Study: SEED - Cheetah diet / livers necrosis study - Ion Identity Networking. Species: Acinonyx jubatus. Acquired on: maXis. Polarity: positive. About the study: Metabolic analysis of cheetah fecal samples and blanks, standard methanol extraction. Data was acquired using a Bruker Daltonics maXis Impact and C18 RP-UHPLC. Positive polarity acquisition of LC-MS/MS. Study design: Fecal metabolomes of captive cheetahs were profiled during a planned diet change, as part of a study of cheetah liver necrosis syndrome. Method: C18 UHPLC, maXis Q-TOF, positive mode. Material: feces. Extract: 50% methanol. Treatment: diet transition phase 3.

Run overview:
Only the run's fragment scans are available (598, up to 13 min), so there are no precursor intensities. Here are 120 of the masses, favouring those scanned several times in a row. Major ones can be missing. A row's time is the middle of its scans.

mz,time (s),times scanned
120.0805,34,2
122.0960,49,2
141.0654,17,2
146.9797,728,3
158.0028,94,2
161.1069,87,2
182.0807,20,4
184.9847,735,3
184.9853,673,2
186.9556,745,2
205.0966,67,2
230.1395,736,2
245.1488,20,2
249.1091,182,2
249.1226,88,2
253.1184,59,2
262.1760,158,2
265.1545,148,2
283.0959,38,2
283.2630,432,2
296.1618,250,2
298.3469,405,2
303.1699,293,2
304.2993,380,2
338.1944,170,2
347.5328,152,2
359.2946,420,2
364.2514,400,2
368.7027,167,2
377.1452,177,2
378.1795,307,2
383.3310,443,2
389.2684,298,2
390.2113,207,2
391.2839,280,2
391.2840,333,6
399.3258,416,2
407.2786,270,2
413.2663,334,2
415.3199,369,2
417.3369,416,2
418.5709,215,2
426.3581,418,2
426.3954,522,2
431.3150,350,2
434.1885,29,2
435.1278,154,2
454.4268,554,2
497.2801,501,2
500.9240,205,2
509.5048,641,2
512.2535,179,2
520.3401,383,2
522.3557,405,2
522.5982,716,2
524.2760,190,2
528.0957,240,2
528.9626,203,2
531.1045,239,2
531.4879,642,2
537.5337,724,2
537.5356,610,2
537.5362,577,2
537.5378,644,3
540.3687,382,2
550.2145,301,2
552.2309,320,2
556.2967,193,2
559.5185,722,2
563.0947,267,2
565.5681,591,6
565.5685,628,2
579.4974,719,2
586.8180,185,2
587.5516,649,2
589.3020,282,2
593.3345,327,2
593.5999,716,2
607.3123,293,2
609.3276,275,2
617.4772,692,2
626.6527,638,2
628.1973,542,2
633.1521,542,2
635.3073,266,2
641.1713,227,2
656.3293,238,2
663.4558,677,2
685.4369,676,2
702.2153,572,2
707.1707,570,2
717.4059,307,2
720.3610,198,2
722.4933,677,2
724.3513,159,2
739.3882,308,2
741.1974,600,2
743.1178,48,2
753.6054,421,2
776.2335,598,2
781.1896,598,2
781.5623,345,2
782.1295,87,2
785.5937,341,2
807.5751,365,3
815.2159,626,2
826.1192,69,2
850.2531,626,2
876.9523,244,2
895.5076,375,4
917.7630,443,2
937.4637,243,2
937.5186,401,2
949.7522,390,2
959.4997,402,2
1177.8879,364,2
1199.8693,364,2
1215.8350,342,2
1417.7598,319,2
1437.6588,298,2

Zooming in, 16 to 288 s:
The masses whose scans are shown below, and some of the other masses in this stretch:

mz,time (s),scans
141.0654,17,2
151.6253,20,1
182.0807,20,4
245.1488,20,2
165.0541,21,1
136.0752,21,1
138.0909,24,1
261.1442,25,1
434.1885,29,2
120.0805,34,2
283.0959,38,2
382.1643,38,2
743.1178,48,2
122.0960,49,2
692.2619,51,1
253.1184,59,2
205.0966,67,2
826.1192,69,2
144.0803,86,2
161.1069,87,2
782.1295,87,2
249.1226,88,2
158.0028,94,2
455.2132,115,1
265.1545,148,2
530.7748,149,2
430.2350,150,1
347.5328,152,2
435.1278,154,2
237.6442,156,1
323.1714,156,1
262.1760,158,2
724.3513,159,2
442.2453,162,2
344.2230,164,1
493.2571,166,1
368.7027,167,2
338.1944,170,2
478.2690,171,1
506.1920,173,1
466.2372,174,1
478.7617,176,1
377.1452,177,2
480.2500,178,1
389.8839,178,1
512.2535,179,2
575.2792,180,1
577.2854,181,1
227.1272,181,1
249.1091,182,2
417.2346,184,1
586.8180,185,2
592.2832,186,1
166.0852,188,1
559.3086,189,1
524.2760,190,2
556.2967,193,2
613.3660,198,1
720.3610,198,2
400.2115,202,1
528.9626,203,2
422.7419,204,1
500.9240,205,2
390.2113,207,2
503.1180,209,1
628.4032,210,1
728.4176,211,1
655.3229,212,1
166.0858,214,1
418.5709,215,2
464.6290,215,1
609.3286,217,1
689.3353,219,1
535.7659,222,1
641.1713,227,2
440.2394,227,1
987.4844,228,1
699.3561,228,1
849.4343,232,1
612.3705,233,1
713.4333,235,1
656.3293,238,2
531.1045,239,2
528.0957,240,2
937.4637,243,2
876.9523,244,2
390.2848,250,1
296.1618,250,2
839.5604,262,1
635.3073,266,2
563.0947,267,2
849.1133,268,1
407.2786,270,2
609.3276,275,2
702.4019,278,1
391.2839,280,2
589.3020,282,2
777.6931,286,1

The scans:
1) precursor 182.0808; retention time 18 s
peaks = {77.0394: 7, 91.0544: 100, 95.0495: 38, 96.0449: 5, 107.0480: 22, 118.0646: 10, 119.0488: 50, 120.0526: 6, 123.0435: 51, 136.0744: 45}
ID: Level 2: Tyrosine | C9H11NO3 | [M+H]+ | NC(Cc1ccc(O)cc1)C(=O)O. Compound class: Organic acids and derivatives / Carboxylic acids and derivatives.
Annotated peaks: m/z 77.0394 C6H5+ phenyl; m/z 91.0544 C7H7+ benzyl/tropylium; m/z 95.0495 C6H7O+ (piece *c1ccc(O)cc1); m/z 107.0480 C7H7O+ hydroxybenzyl; m/z 118.0646 C8H8N+ (loss of CH2O2 + H2O); m/z 119.0488 C8H7O+ (loss of CH5NO2); m/z 123.0435 C7H7O2+ (loss of C2H5NO); m/z 136.0744 C8H10NO+ tyrosine immonium

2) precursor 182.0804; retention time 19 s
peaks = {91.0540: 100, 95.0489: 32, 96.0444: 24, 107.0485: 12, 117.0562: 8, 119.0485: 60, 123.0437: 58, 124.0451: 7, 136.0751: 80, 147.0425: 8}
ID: C9H11NO3, [M+H]+: Tyrosine or an isomer (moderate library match). NC(Cc1ccc(O)cc1)C(=O)O The spectrum does not separate it from 3-Hydroxyphenylalanine (NC(Cc1cccc(O)c1)C(=O)O). Compound class: Carboxylic acids and derivatives.
Annotated peaks: m/z 91.0540 C7H7+ (loss of C2H5NO3); m/z 95.0489 C6H7O+ (loss of C3H5NO2); m/z 107.0485 C7H7O+ (loss of C2H5NO2); m/z 119.0485 C8H7O+ (loss of CH5NO2); m/z 123.0437 C7H7O2+ (loss of C2H5NO); m/z 136.0751 C8H10NO+ (loss of CH2O2)

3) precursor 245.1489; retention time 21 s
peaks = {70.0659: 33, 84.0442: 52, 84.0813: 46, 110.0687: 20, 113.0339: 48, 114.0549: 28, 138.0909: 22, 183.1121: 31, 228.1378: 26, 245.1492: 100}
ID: Ion formula C11H21N2O4+; adduct and structure open. Likely class: Carboxylic acids and derivatives.
Structure candidates for C11H20N2O4 [M+H]+, most likely first: CC(C)C(=O)NCC(=O)NC(C(=O)O)C(C)C (in silico), p=9%; 2-[[2-(butanoylamino)acetyl]amino]-3-methylbutanoic acid, CCCC(=O)NCC(=O)NC(C(=O)O)C(C)C, p=7%; not listed, p=84%
Annotated peaks: m/z 70.0659 C4H8N+; m/z 84.0442 C4H6NO+; m/z 84.0813 C5H10N+; m/z 113.0339 C4H5N2O2+; m/z 114.0549 C5H8NO2+; m/z 138.0909 C8H12NO+; m/z 183.1121 C9H15N2O2+ (loss of C2H6O2); m/z 245.1492 C11H21N2O4+ (precursor)

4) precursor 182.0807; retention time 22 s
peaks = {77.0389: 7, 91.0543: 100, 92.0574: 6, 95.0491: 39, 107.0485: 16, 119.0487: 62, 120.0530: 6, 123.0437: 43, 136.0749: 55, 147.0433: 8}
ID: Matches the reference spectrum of Tyrosine. Formula C9H11NO3, ion [M+H]+, structure NC(Cc1ccc(O)cc1)C(=O)O. Compound class: Carboxylic acids and derivatives.
Annotated peaks: m/z 77.0389 C6H5+ phenyl; m/z 91.0543 C7H7+ benzyl/tropylium; m/z 95.0491 C6H7O+ (piece *c1ccc(O)cc1); m/z 107.0485 C7H7O+ hydroxybenzyl; m/z 119.0487 C8H7O+ (loss of CH5NO2); m/z 123.0437 C7H7O2+ (loss of C2H5NO); m/z 136.0749 C8H10NO+ tyrosine immonium; m/z 147.0433 C9H7O2+ (loss of H2O + NH3)

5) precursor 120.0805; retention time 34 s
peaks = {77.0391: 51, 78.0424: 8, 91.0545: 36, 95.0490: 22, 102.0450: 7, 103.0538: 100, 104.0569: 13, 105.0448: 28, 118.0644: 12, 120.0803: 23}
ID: Ion formula C8H10N+; adduct and structure open.
Annotated peaks: m/z 77.0391 C6H5+ (loss of C2H5N); m/z 91.0545 C7H7+ (loss of CH3N); m/z 103.0538 C8H7+ (loss of NH3); m/z 120.0803 C8H10N+ (precursor)

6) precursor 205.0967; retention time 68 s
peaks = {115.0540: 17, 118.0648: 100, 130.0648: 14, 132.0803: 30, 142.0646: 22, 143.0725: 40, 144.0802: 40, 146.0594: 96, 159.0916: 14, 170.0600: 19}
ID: Tryptophan, C11H12N2O2, [M+H]+, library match (level 2). SMILES O=C(O)C(N)Cc1c[nH]c2ccccc12. Compound class: Organoheterocyclic compounds / Indoles and derivatives.
Annotated peaks: m/z 115.0540 C9H7+ (loss of C2H6N2O2); m/z 118.0648 C8H8N+ (piece *c1c[nH]c2ccccc12); m/z 130.0648 C9H8N+ indolylmethyl (quinolinium); m/z 132.0803 C9H10N+ (piece *Cc1c[nH]c2ccccc12); m/z 142.0646 C10H8N+ (loss of CH5NO2); m/z 143.0725 C10H9N+•; m/z 144.0802 C10H10N+ (loss of CH3NO2); m/z 146.0594 C9H8NO+ (loss of C2H5NO); m/z 159.0916 C10H11N2+ tryptophan immonium; m/z 170.0600 C11H8NO+ (loss of H2O + NH3)

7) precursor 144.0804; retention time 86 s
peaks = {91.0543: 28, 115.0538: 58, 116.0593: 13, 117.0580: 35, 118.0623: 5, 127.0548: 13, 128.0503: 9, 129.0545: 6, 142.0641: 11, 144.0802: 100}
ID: Ion formula C10H10N+; adduct and structure open. Likely class: Indoles and derivatives.
Annotated peaks: m/z 91.0543 C7H7+ (loss of C3H3N); m/z 115.0538 C9H7+ (loss of CH3N); m/z 117.0580 C8H7N+•; m/z 127.0548 C10H7+ (loss of NH3); m/z 128.0503 C9H6N+ (loss of CH4); m/z 144.0802 C10H10N+ (precursor)

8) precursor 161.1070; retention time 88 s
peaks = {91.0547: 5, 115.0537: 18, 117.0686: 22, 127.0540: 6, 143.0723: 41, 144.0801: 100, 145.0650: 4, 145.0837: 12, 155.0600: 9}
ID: [M+H]+ of C10H12N2, probably Tryptamine, NCCc1c[nH]c2ccccc12. Likely class: Indoles and derivatives.
Structure candidates for C10H12N2 [M+H]+, most likely first: Tryptamine, NCCc1c[nH]c2ccccc12, p=83%; not listed, p=17%
Annotated peaks: m/z 91.0547 C7H7+ (loss of C3H6N2); m/z 115.0537 C9H7+ (loss of CH6N2); m/z 117.0686 C9H9+ (loss of CH4N2); m/z 143.0723 C10H9N+•; m/z 144.0801 C10H10N+ (loss of NH3)

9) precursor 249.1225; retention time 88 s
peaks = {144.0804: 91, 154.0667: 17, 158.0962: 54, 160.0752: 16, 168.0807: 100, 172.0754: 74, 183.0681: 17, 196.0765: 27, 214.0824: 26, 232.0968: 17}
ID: Likely formula C13H16N2O3 ([M+H]+, ion C13H17N2O3+).
Structure candidates for C13H16N2O3 [M+H]+, most likely first: 2-amino-3-[2-(2-hydroxyethyl)-1H-indol-3-yl]propanoic acid, NC(Cc1c(CCO)[nH]c2ccccc12)C(=O)O, p=26%; NC(CC12COCC1Nc1ccccc12)C(=O)O, p=6%; NC(CC12CCOC1Nc1ccccc12)C(=O)O, p=4%; NC(CC12OCCC1Nc1ccccc12)C(=O)O, p=4%; not listed, p=60%
Annotated peaks: m/z 144.0804 C10H10N+; m/z 158.0962 C11H12N+ (loss of C2H5NO3); m/z 160.0752 C10H10NO+ (loss of C3H7NO2); m/z 168.0807 C12H10N+; m/z 172.0754 C11H10NO+ (loss of C2H7NO2); m/z 183.0681 C12H9NO+•; m/z 196.0765 C13H10NO+ (loss of 2 H2O + NH3); m/z 232.0968 C13H14NO3+ (loss of NH3)

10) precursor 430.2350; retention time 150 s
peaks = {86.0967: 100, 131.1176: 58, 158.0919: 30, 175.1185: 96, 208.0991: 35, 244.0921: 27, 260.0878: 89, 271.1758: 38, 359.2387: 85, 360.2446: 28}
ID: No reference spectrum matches. No formula scored well. Low-mass fragments fit 86.0967 C5H12N+. Possible markers: 86.0967 (leucine or isoleucine immonium).

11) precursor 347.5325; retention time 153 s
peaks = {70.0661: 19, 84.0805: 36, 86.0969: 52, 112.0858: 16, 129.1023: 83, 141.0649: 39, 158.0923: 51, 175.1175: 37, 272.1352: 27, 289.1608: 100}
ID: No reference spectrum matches. No formula scored well. Low-mass fragments fit 141.0649 C6H9N2O2+, 86.0969 C5H12N+, 84.0805 C5H10N+, 70.0661 C4H8N+. Possible markers: 86.0969 (leucine or isoleucine immonium), 84.0805 (lysine or pipecolate immonium), 70.0661 (proline immonium).

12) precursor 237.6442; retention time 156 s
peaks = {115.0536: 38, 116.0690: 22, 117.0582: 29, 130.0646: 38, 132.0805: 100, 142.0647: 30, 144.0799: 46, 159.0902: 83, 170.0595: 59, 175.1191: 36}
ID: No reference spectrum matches. No formula scored well.

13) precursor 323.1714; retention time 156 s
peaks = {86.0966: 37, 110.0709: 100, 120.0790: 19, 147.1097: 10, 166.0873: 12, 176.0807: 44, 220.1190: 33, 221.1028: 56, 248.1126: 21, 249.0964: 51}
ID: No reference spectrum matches. Candidate ion formulas, none certain: C15H23N4O4+ 0.78. Top candidate: [M+H]+ of C15H22N4O4. Assuming C15H23N4O4+: assigned product ions: 249.0964 C11H13N4O3+, 221.1028 C10H13N4O2+, 176.0807 C9H10N3O+, 110.0709 C5H8N3+, 86.0966 C5H12N+.

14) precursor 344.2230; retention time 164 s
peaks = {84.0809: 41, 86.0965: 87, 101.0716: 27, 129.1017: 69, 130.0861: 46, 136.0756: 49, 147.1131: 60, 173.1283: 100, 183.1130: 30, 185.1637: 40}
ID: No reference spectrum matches. No formula scored well. Low-mass fragments fit 101.0716 C4H9N2O+, 86.0965 C5H12N+, 84.0809 C5H10N+. Possible markers: 86.0965 (leucine or isoleucine immonium), 84.0809 (lysine or pipecolate immonium).

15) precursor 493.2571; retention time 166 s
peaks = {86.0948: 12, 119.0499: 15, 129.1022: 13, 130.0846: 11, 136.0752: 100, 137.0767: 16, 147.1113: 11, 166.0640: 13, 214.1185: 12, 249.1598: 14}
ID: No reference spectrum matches. No formula scored well. Low-mass fragments fit 147.1113 C6H15N2O2+.

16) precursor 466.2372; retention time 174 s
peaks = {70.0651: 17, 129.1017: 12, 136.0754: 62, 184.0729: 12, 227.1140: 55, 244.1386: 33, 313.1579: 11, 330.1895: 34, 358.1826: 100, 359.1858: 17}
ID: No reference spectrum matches. No formula scored well. Low-mass fragments fit 70.0651 C4H8N+. Possible markers: 70.0651 (proline immonium).

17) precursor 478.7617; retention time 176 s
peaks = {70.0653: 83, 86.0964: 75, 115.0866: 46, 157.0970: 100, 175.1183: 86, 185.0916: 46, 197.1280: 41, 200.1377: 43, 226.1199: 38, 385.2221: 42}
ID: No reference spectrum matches. No formula scored well. Low-mass fragments fit 115.0866 C5H11N2O+, 86.0964 C5H12N+, 70.0653 C4H8N+. Possible markers: 86.0964 (leucine or isoleucine immonium), 70.0653 (proline immonium).

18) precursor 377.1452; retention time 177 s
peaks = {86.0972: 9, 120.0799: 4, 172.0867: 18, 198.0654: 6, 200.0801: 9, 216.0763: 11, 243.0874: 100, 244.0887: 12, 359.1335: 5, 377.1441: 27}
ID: [M+H]+ of C17H20N4O6. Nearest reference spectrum Riboflavin, Cc1cc2nc3c(=O)[nH]c(=O)nc-3n(CC(O)C(O)C(O)CO)c2cc1C; the fit is partial, so an isomer is as likely. Belongs to Organoheterocyclic compounds > Pteridines and derivatives.
Annotated peaks: m/z 172.0867 C10H10N3+; m/z 198.0654 C11H8N3O+; m/z 200.0801 C11H10N3O+; m/z 216.0763 C11H10N3O2+; m/z 377.1441 C17H21N4O6+ (precursor)

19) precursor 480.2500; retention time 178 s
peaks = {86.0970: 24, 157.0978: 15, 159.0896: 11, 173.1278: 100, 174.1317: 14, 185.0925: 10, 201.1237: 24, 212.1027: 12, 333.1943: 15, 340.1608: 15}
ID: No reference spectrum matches. No formula scored well. Low-mass fragments fit 86.0970 C5H12N+. Possible markers: 86.0970 (leucine or isoleucine immonium).

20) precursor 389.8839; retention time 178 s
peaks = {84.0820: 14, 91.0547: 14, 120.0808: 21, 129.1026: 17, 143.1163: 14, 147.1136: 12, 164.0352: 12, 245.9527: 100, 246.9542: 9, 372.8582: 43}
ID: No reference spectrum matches. No formula scored well. Precursor loses NH3 to 372.8582. Low-mass fragments fit 129.1026 C6H13N2O+, 120.0808 C8H10N+, 91.0547 C7H7+. Possible markers: 120.0808 (phenylalanine immonium).

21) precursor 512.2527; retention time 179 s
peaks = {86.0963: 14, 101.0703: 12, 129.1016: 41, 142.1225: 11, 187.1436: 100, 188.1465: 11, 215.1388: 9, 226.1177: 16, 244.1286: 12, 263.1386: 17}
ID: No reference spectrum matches. No formula scored well. Low-mass fragments fit 101.0703 C4H9N2O+, 86.0963 C5H12N+.

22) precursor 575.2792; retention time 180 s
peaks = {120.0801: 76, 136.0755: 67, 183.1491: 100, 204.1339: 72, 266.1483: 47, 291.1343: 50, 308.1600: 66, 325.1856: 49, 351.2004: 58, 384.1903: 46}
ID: Ion formula probably C25H40N6NaO8+. Another ion of the same compound would help confirm this.
Annotated peaks: m/z 120.0801 C8H10N+; m/z 136.0755 C8H10NO+; m/z 183.1491 C10H19N2O+

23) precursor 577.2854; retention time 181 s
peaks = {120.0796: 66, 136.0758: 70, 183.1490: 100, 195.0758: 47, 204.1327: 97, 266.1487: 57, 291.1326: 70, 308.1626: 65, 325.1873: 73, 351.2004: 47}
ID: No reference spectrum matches. No formula scored well.

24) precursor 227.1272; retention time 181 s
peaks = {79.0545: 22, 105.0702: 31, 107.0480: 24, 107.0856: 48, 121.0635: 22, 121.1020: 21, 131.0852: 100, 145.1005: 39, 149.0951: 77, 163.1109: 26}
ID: [M+H]+, C12H18O4, O=C(O)CC1CCC(=O)C1CC=CCCO, 12-hydroxyjasmonic acid [level 2]. Compound class: Fatty Acyls.
Annotated peaks: m/z 79.0545 C6H7+; m/z 105.0702 C8H9+; m/z 107.0480 C7H7O+; m/z 107.0856 C8H11+; m/z 121.0635 C8H9O+; m/z 121.1020 C9H13+; m/z 131.0852 C10H11+; m/z 145.1005 C11H13+; m/z 149.0951 C10H13O+ (loss of C2H6O3); m/z 163.1109 C11H15O+ (loss of CH2O2 + H2O)

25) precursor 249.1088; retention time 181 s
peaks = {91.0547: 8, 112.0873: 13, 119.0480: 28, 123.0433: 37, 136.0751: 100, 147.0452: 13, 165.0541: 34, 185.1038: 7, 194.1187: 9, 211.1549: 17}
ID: Comes out with scan 24, and together they fit one molecule, C12H18O4, as [M+H]+ there and [M+Na]+ here. The ion is then C12H18NaO4+.

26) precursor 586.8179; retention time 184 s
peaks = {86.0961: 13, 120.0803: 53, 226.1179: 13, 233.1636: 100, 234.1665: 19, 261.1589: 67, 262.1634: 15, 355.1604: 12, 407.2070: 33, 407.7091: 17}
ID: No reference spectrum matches. No formula scored well. Low-mass fragments fit 120.0803 C8H10N+, 86.0961 C5H12N+. Possible markers: 120.0803 (phenylalanine immonium).

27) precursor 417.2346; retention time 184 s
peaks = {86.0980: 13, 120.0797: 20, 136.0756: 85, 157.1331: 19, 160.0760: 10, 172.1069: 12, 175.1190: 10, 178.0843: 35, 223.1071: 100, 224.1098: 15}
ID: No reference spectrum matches. No formula scored well.

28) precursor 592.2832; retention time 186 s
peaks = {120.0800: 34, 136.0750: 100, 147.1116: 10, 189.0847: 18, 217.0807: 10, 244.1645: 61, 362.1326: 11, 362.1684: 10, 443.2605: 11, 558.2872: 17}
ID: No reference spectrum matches. No formula scored well. Low-mass fragments fit 147.1116 C6H15N2O2+, 120.0800 C8H10N+. Possible markers: 120.0800 (phenylalanine immonium).

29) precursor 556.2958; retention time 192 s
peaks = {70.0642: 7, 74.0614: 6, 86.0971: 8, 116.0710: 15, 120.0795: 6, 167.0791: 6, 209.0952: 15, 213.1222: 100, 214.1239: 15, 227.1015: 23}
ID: Likely formula C25H41N5O9 ([M+H]+, ion C25H42N5O9+).
Structure candidates for C25H41N5O9 [M+H]+, most likely first: CC(=O)NC(C(=O)NC(C(=O)NC(C(=O)N1CCCC1C(=O)N1CCCC1C(=O)O)C(C)C)C(C)O)C(C)O (in silico), p=21%; not listed, p=79%
Annotated peaks: m/z 70.0642 C4H8N+; m/z 86.0971 C5H12N+; m/z 116.0710 C5H10NO2+; m/z 120.0795 C8H10N+; m/z 209.0952 C15H13O+; m/z 213.1222 C10H17N2O3+; m/z 227.1015 C10H15N2O4+

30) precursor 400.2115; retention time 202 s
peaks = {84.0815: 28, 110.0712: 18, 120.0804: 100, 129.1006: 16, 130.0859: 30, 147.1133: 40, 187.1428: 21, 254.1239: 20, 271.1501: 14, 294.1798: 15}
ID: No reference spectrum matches. No formula scored well. Low-mass fragments fit 120.0804 C8H10N+, 84.0815 C5H10N+. Possible markers: 120.0804 (phenylalanine immonium), 84.0815 (lysine or pipecolate immonium).

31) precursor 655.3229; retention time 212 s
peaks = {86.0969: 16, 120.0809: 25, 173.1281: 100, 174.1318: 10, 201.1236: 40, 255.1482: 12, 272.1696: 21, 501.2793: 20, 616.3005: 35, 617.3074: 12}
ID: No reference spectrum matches. No formula scored well. Low-mass fragments fit 120.0809 C8H10N+, 86.0969 C5H12N+. Possible markers: 120.0809 (phenylalanine immonium).

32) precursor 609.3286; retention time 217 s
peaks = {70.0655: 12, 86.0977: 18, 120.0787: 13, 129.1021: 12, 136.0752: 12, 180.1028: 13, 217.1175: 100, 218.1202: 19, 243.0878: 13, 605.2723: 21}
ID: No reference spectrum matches. No formula scored well. Low-mass fragments fit 70.0655 C4H8N+.

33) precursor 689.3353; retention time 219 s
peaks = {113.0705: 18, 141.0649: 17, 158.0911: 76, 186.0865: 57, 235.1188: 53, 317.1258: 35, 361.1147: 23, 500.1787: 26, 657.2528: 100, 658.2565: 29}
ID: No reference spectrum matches. No formula scored well. Low-mass fragments fit 141.0649 C6H9N2O2+, 113.0705 C5H9N2O+.

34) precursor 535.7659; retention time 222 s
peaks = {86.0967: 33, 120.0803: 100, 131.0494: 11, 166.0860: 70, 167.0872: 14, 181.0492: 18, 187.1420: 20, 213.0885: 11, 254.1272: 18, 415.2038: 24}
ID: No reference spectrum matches. No formula scored well. Low-mass fragments fit 120.0803 C8H10N+, 86.0967 C5H12N+. Possible markers: 120.0803 (phenylalanine immonium), 86.0967 (leucine or isoleucine immonium).

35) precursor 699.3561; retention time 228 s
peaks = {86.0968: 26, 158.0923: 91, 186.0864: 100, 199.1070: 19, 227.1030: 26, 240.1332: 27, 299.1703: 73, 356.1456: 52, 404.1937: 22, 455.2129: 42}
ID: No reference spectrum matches. No formula scored well. Low-mass fragments fit 86.0968 C5H12N+. Possible markers: 86.0968 (leucine or isoleucine immonium).

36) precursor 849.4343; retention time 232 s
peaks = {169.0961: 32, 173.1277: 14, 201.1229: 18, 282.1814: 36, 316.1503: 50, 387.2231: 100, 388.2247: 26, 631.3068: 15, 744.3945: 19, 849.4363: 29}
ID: Likely formula C39H60N8O13 ([M+H]+, ion C39H61N8O13+). Likely class: Polypeptides.
Annotated peaks: m/z 169.0961 C8H13N2O2+; m/z 173.1277 C8H17N2O2+; m/z 201.1229 C9H17N2O3+; m/z 282.1814 C14H24N3O3+; m/z 744.3945 C36H54N7O10+; m/z 849.4363 C39H61N8O13+ (precursor)

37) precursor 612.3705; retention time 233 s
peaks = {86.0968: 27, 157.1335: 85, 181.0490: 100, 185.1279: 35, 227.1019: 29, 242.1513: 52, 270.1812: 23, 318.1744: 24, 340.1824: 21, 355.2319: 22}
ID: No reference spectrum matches. No formula scored well. Low-mass fragments fit 86.0968 C5H12N+. Possible markers: 86.0968 (leucine or isoleucine immonium).

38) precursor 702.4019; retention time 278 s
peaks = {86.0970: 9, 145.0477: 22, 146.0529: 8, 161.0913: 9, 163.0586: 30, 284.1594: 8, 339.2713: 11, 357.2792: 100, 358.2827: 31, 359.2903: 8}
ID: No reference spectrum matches. No formula scored well. Low-mass fragments fit 161.0913 C6H13N2O3+, 86.0970 C5H12N+.

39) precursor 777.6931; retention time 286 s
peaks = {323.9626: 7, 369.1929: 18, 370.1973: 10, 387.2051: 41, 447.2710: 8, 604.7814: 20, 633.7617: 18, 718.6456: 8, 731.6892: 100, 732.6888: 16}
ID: Ion formula probably C47H94NaO6+. A better scan would help confirm this.

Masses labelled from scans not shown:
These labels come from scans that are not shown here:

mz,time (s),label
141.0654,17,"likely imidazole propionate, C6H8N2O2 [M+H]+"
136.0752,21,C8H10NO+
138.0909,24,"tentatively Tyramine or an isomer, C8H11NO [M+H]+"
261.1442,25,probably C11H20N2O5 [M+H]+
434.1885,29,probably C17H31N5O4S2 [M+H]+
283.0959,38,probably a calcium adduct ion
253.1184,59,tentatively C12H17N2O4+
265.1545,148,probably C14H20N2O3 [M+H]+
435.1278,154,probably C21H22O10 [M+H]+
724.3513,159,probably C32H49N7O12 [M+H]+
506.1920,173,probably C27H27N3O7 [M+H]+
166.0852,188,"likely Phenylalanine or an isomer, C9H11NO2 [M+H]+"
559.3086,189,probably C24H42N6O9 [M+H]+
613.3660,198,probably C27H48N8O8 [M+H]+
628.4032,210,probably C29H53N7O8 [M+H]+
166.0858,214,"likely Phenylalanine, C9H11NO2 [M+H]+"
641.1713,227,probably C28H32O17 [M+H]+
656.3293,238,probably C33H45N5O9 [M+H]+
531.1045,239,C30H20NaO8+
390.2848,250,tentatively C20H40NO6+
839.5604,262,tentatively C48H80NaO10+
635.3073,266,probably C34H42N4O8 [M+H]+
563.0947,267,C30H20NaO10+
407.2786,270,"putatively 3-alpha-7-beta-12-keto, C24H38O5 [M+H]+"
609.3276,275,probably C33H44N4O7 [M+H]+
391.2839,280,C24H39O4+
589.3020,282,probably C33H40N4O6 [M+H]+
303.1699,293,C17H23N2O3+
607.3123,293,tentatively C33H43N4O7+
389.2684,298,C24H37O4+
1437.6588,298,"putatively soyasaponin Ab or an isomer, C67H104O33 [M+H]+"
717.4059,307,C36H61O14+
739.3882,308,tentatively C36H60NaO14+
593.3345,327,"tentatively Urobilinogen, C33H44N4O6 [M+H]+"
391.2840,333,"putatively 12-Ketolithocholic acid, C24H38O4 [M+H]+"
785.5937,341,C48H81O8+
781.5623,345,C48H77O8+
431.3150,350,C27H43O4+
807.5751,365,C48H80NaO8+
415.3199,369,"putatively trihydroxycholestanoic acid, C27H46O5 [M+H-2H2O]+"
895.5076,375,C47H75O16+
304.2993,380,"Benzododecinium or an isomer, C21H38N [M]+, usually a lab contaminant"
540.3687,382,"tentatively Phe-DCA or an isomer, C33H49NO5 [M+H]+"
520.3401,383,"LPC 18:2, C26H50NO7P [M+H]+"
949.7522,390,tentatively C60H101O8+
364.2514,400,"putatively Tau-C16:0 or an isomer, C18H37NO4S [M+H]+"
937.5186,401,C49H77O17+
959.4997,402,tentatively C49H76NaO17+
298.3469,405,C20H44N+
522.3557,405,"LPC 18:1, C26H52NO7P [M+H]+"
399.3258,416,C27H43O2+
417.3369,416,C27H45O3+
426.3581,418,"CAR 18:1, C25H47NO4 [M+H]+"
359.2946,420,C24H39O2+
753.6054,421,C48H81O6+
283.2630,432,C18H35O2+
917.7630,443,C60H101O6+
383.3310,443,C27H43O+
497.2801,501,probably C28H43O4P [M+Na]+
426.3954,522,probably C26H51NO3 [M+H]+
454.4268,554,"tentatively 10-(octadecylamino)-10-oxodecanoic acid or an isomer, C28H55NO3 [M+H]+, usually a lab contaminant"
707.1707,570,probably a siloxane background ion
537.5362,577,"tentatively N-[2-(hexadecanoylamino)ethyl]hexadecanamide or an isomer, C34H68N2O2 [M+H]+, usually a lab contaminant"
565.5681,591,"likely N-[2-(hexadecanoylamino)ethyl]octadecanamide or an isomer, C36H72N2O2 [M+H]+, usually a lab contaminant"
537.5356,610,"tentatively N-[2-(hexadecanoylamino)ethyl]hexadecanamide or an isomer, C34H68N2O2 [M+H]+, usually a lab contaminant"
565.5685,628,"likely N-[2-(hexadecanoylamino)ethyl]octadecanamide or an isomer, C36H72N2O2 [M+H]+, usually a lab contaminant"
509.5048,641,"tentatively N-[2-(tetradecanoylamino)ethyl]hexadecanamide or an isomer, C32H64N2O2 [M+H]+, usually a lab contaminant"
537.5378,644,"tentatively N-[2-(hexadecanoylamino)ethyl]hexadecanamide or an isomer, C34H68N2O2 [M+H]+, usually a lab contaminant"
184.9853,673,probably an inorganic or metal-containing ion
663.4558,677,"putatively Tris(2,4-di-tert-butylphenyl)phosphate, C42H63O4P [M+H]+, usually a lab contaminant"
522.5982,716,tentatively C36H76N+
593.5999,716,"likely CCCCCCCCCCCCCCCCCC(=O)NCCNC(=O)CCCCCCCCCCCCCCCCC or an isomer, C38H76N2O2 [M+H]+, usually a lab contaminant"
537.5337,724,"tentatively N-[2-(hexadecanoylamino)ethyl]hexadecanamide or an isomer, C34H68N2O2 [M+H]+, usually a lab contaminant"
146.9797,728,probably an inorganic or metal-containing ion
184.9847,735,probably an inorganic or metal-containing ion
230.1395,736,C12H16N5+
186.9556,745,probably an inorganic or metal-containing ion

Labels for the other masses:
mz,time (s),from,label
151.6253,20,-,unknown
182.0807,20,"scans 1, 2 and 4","putatively Tyrosine, C9H11NO3 [M+H]+"
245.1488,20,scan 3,C11H21N2O4+
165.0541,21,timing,probably [M+H-NH3]+ of the molecule that gives 182.0807 (putatively Tyrosine)
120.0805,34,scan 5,C8H10N+
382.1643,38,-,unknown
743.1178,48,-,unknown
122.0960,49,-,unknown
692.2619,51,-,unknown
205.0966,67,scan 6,"putatively Tryptophan, C11H12N2O2 [M+H]+"
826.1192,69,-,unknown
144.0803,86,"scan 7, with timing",probably [M+H-NH3]+ of the molecule that gives 161.1069 (likely Tryptamine)
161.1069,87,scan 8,"likely Tryptamine, C10H12N2 [M+H]+"
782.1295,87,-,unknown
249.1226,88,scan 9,probably C13H16N2O3 [M+H]+
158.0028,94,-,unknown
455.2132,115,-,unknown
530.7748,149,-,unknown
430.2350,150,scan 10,unknown
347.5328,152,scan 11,unknown
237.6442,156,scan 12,unknown
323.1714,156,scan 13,unknown
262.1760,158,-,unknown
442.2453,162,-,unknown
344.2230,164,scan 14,unknown
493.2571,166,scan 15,unknown
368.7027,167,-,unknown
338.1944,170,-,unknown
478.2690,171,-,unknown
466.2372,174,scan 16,unknown
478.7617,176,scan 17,unknown
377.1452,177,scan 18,"tentatively Riboflavin or an isomer, C17H20N4O6 [M+H]+"
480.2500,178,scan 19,unknown
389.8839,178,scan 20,unknown
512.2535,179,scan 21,unknown
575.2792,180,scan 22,tentatively C25H40N6NaO8+
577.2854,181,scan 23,unknown
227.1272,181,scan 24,"putatively 12-hydroxyjasmonic acid, C12H18O4 [M+H]+"
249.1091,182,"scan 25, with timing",probably [M+Na]+ of the molecule that gives 227.1272 (putatively 12-hydroxyjasmonic acid)
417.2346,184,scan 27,unknown
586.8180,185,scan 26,unknown
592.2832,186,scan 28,unknown
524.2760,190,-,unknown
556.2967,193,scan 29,probably C25H41N5O9 [M+H]+
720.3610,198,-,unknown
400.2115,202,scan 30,unknown
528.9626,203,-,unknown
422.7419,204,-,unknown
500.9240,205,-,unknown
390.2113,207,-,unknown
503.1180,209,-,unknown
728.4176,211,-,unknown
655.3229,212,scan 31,unknown
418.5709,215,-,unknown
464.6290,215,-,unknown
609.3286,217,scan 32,unknown
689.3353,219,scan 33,unknown
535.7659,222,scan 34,unknown
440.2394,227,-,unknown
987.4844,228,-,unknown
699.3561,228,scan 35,unknown
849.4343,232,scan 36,probably C39H60N8O13 [M+H]+
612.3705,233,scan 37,unknown
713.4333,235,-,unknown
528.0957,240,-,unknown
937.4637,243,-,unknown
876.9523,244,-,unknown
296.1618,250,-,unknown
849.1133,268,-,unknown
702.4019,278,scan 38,unknown
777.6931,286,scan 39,tentatively C47H94NaO6+
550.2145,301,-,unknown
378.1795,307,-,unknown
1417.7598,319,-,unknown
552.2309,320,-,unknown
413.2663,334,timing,probably [M+Na]+ of the molecule that gives 391.2840 (putatively 12-Ketolithocholic acid)
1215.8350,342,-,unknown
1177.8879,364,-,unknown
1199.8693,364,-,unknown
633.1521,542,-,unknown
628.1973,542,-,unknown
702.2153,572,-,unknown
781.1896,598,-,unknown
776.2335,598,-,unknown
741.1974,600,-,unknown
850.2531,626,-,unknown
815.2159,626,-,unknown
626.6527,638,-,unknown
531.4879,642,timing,"probably [M+Na]+ of the molecule that gives 509.5048 (C32H64N2O2), usually a lab contaminant"
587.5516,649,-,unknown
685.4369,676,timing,"probably [M+Na]+ of the molecule that gives 663.4558 (putatively Tris(2,4-di-tert-butylphenyl)phosphate), usually a lab contaminant"
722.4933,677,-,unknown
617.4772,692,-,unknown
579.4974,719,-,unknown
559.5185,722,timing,"probably [M+Na]+ of the molecule that gives 537.5337 (tentatively N-[2-(hexadecanoylamino)ethyl]hexadecanamide or an isomer), usually a lab contaminant"

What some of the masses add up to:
- At 20 s, 2 masses probably come from one molecule, putatively Tyrosine (C9H11NO3): 182.0807 [M+H]+ and 165.0541 [M+H-NH3]+.
- At 87 s, 2 masses probably come from one molecule, likely Tryptamine (C10H12N2): 161.1069 [M+H]+ and 144.0803 [M+H-NH3]+.
- At 181 s, 2 masses probably come from one molecule, putatively 12-hydroxyjasmonic acid (C12H18O4): 227.1272 [M+H]+ and 249.1091 [M+Na]+.
- At 333 s, 2 masses probably come from one molecule, putatively 12-Ketolithocholic acid (C24H38O4): 391.2840 [M+H]+ and 413.2663 [M+Na]+.
- At 641 s, 2 masses probably come from one molecule, tentatively N-[2-(tetradecanoylamino)ethyl]hexadecanamide or an isomer (C32H64N2O2), usually a lab contaminant: 509.5048 [M+H]+ and 531.4879 [M+Na]+.
- At 677 s, 2 masses probably come from one molecule, putatively Tris(2,4-di-tert-butylphenyl)phosphate (C42H63O4P), usually a lab contaminant: 663.4558 [M+H]+ and 685.4369 [M+Na]+.
- At 724 s, 2 masses probably come from one molecule, tentatively N-[2-(hexadecanoylamino)ethyl]hexadecanamide or an isomer (C34H68N2O2), usually a lab contaminant: 537.5337 [M+H]+ and 559.5185 [M+Na]+.